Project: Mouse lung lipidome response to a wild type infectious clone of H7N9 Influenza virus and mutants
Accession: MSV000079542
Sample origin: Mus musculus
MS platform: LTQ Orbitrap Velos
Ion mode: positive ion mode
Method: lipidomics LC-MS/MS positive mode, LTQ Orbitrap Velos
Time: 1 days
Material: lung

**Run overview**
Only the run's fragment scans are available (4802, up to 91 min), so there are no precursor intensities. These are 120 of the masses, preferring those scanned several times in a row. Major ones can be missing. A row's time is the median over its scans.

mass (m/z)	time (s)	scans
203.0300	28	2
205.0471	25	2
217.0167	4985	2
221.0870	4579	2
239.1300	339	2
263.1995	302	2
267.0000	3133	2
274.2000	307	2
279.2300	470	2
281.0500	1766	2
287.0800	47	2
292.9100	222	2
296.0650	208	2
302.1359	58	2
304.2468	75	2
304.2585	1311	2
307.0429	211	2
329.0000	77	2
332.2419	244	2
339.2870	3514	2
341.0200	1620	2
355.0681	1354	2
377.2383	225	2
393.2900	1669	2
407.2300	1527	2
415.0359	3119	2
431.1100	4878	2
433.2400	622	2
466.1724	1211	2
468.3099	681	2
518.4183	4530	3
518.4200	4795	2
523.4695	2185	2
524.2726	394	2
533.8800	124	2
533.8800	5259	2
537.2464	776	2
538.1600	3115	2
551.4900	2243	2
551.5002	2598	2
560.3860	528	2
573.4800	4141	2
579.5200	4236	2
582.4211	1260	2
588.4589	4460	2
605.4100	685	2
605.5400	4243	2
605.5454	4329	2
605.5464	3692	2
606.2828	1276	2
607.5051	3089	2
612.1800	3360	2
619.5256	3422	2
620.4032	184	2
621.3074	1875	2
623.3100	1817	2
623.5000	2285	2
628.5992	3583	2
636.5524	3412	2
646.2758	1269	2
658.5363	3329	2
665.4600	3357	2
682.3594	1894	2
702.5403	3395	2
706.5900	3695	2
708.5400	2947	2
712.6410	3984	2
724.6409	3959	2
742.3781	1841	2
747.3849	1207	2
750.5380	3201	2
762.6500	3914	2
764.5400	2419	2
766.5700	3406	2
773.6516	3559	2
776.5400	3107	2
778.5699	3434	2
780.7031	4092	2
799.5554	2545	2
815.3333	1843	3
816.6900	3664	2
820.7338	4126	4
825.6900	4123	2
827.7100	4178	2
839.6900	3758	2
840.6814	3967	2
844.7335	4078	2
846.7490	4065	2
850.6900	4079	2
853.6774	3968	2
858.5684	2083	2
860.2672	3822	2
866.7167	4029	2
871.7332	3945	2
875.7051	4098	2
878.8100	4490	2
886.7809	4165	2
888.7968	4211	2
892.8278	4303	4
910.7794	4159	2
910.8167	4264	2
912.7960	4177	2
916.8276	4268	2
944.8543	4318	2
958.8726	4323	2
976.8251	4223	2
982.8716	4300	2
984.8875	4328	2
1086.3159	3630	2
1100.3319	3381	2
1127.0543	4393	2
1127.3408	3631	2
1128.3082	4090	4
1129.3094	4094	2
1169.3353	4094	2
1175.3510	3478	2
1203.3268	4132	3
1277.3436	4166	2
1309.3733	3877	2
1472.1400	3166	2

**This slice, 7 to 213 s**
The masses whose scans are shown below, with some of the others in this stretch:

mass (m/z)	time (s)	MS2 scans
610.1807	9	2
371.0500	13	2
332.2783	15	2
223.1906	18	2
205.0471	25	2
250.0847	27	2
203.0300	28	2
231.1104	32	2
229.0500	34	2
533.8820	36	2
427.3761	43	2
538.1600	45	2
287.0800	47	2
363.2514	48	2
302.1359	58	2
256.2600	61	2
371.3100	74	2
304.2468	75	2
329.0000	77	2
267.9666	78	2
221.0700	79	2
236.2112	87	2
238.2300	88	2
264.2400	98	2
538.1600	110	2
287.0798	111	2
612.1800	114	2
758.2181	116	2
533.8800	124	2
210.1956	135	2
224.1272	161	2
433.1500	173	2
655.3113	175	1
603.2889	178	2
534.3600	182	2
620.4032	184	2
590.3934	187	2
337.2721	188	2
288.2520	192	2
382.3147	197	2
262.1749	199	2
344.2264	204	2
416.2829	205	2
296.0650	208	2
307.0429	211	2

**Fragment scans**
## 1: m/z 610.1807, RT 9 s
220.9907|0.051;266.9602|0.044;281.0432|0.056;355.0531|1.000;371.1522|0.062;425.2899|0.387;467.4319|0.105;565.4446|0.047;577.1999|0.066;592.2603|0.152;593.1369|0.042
Likely siloxane background ion. This scan alone may not settle the call.

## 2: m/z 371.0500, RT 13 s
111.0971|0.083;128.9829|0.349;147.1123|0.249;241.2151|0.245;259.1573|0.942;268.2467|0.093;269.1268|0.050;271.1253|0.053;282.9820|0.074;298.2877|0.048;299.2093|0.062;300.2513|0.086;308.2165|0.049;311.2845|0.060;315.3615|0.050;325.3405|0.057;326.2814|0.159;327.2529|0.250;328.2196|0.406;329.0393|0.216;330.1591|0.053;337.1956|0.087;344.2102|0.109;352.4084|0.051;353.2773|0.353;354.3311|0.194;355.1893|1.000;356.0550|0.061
Likely metal adduct ion. This scan alone may not settle the call.

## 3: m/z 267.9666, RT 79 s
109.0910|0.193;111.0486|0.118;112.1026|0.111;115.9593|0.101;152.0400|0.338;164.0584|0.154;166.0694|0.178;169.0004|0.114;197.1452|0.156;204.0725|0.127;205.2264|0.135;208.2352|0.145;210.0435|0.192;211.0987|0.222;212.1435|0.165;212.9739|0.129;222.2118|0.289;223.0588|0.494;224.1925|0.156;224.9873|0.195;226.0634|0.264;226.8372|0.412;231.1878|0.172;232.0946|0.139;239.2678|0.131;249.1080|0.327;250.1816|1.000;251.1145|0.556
Likely inorganic or metal-containing ion. This scan alone may not settle the call.

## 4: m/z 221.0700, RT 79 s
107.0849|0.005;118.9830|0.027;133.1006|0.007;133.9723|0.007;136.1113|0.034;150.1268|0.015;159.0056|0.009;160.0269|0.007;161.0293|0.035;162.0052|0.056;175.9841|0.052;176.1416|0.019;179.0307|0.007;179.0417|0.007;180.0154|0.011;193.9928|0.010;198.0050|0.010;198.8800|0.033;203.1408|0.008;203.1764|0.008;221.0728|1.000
Low-mass fragments fit 107.0849 C8H11+.

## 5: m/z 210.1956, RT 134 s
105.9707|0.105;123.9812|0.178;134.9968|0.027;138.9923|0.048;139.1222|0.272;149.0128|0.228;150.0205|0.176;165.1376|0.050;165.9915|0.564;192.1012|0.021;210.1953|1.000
Low-mass fragments fit 165.1376 C10H17N2+, 139.1222 C8H15N2+.

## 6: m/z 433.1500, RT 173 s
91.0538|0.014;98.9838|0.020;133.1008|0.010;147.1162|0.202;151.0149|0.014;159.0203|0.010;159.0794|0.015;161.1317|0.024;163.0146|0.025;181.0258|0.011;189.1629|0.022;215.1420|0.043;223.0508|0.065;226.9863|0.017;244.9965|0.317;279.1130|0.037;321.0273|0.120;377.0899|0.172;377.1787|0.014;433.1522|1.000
Mass differences fit C4H8 to 377.0899. Low-mass fragments fit 161.1317 C12H17+, 147.1162 C11H15+.

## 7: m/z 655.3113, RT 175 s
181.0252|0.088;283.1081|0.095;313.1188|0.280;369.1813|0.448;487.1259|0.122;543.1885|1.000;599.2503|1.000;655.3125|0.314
Mass differences fit C4H8 to 599.2503. Candidate ion formulas, none certain: C40H44N2NaO5+, score 0.37.

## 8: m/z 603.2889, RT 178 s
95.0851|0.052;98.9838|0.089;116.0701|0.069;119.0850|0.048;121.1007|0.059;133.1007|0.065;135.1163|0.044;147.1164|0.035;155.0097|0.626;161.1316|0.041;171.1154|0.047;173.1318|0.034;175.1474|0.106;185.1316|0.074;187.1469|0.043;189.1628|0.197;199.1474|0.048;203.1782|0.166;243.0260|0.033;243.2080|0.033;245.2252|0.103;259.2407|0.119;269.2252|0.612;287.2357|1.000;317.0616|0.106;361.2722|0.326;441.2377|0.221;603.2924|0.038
Best ion formula, uncertain: C29H48O11P+.
Peak assignments:
- 95.0851 = C7H11+
- 98.9838 = H4O4P+
- 119.0850 = C9H11+
- 121.1007 = C9H13+
- 133.1007 = C10H13+
- 135.1163 = C10H15+
- 155.0097 = C3H8O5P+
- 161.1316 = C12H17+
- 171.1154 = C13H15+
- 175.1474 = C13H19+
- 185.1316 = C14H17+
- 187.1469 = C14H19+
- 189.1628 = C14H21+
- 199.1474 = C15H19+
- 203.1782 = C15H23+
- 245.2252 = C18H29+
- 259.2407 = C19H31+
- 269.2252 = C20H29+
- 287.2357 = C20H31O+
- 317.0616 = C9H18O10P+
- 361.2722 = C23H37O3+
- 441.2377 = C23H38O6P+
- 603.2924 = C29H48O11P+ precursor

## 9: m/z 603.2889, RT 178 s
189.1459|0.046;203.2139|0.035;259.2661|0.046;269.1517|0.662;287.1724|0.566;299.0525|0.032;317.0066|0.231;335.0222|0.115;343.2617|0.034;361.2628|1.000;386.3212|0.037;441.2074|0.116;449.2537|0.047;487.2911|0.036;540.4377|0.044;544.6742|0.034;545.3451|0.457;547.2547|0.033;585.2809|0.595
Best ion formula, uncertain: C29H48O11P+. This scan alone may not settle the call.
Peak assignments:
- 269.1517 = C18H21O2+
- 449.2537 = C25H37O7+
- 585.2809 = C29H46O10P+ (loss of H2O)

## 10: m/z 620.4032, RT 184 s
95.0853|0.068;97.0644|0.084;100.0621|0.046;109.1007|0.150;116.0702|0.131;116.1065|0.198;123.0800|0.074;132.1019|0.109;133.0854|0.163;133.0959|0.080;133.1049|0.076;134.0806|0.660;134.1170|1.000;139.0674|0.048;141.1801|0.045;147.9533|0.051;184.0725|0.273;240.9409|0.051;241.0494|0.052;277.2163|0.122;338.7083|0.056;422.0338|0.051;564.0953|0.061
Low-mass fragments fit 134.1170 C6H16NO2+, 134.0806 C5H12NO3+, 133.0959 C5H13N2O2+, 133.0854 C6H13O3+, 132.1019 C6H14NO2+, 123.0800 C8H11O+, 116.1065 C6H14NO+, 116.0702 C5H10NO2+, 109.1007 C8H13+, 97.0644 C6H9O+, 95.0853 C7H11+.

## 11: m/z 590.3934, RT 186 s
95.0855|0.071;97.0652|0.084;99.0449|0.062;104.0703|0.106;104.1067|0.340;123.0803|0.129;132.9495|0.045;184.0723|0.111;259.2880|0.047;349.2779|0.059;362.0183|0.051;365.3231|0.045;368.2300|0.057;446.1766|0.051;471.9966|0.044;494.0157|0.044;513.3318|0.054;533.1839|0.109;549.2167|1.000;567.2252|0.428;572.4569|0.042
Low-mass fragments fit 123.0803 C8H11O+, 104.1067 C5H14NO+, 104.0703 C4H10NO2+, 97.0652 C6H9O+, 95.0855 C7H11+.

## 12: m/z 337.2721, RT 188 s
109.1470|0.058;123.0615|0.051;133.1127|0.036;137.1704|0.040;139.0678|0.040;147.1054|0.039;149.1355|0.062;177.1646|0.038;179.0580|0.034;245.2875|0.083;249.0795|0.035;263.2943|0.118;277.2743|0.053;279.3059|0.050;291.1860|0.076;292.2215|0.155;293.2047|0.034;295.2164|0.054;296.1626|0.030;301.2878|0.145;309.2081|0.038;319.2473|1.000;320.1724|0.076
The ion is C21H37O3+. This scan alone may not settle the call. Some main peaks are unassigned, so the spectrum may be mixed.

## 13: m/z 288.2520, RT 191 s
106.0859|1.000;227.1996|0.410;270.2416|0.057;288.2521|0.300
[M+H]+ of C16H33NO3; probably Lauryl diethanolamide, CCCCCCCCCCCC(=O)N(CCO)CCO or a near isomer. Class: Fatty Acyls.
Ranked candidates for C16H33NO3 [M+H]+:
- Lauryl diethanolamide, CCCCCCCCCCCC(=O)N(CCO)CCO, p=43%
- not listed, p=57%
Peak assignments:
- 106.0859 = C4H12NO2+
- 227.1996 = C14H27O2+ (loss of C2H7NO)
- 270.2416 = C16H32NO2+ (loss of H2O)
- 288.2521 = C16H34NO3+ precursor

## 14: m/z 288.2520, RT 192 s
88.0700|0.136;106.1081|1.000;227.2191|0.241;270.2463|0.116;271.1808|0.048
The ion is C16H34NO3+. This scan alone may not settle the call. Some main peaks are unassigned, so the spectrum may be mixed.

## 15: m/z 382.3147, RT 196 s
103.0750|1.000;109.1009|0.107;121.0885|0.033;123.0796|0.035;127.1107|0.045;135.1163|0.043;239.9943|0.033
Low-mass fragments fit 109.1009 C8H13+, 103.0750 C5H11O2+.

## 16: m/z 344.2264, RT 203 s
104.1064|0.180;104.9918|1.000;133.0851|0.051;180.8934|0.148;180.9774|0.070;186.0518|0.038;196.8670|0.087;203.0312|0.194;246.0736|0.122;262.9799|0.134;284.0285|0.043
The ion is C14H34NO8+. Some main peaks are unassigned, so the spectrum may be mixed.

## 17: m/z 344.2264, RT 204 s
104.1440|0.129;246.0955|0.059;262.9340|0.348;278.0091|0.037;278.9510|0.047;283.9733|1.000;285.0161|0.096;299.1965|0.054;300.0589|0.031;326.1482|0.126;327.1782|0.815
The ion is C14H34NO8+. This scan alone may not settle the call. Some main peaks are unassigned, so the spectrum may be mixed.

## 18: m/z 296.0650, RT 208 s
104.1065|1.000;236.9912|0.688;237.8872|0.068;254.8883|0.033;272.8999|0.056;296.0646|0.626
[M+K]+ of C8H20NO6P; best candidate, uncertain: Glycero-3-phosphocholine, C[N+](C)(C)CCOP(=O)([O-])OCC(O)CO.
Ranked candidates for C8H20NO6P [M+K]+:
- Glycero-3-phosphocholine, C[N+](C)(C)CCOP(=O)([O-])OCC(O)CO, p=68%
- not listed, p=32%
Peak assignments:
- 104.1065 = C5H14NO+
- 236.9912 = C5H11KO6P+ (loss of C3H9N)
- 296.0646 = C8H20KNO6P+ precursor

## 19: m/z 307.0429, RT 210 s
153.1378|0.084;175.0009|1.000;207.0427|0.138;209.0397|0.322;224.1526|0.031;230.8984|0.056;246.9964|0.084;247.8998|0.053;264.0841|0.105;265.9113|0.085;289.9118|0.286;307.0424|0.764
Mass differences fit C5H8O4 to 175.0009. Candidate ion formulas, none certain: C15H12FO4S+, score 0.09.

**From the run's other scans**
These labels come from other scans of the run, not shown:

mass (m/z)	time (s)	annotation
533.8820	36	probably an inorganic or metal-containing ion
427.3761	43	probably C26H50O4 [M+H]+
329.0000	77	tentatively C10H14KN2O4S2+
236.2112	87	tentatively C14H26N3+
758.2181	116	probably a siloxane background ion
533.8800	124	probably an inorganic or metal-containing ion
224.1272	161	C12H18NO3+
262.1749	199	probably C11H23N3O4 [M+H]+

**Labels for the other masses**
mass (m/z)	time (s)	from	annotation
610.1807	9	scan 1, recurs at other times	probably a siloxane background ion (perhaps background, or a peak's tail)
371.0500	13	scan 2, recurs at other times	probably a metal adduct ion (perhaps background, or a peak's tail)
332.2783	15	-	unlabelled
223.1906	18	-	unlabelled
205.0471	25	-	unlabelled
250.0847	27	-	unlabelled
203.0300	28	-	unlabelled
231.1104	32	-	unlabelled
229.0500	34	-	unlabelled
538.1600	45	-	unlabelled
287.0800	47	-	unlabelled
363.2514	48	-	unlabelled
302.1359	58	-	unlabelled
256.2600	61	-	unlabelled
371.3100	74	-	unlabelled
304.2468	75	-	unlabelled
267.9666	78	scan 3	probably an inorganic or metal-containing ion
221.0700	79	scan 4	unlabelled
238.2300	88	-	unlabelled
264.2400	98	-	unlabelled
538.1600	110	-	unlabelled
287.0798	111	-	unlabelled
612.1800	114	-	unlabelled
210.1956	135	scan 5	unlabelled
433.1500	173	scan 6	unlabelled
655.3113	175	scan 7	unlabelled
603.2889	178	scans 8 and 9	tentatively C29H48O11P+
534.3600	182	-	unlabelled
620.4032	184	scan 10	unlabelled
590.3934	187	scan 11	unlabelled
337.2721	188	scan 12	probably C21H37O3+ (the spectrum may be mixed)
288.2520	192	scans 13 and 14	likely Lauryl diethanolamide or an isomer, C16H33NO3 [M+H]+, usually a lab contaminant
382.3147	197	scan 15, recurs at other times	unlabelled (perhaps background, or a peak's tail)
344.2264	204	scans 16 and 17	probably C14H34NO8+ (the spectrum may be mixed)
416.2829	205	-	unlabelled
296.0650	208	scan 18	tentatively Glycero-3-phosphocholine, C8H20NO6P [M+K]+
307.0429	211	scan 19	unlabelled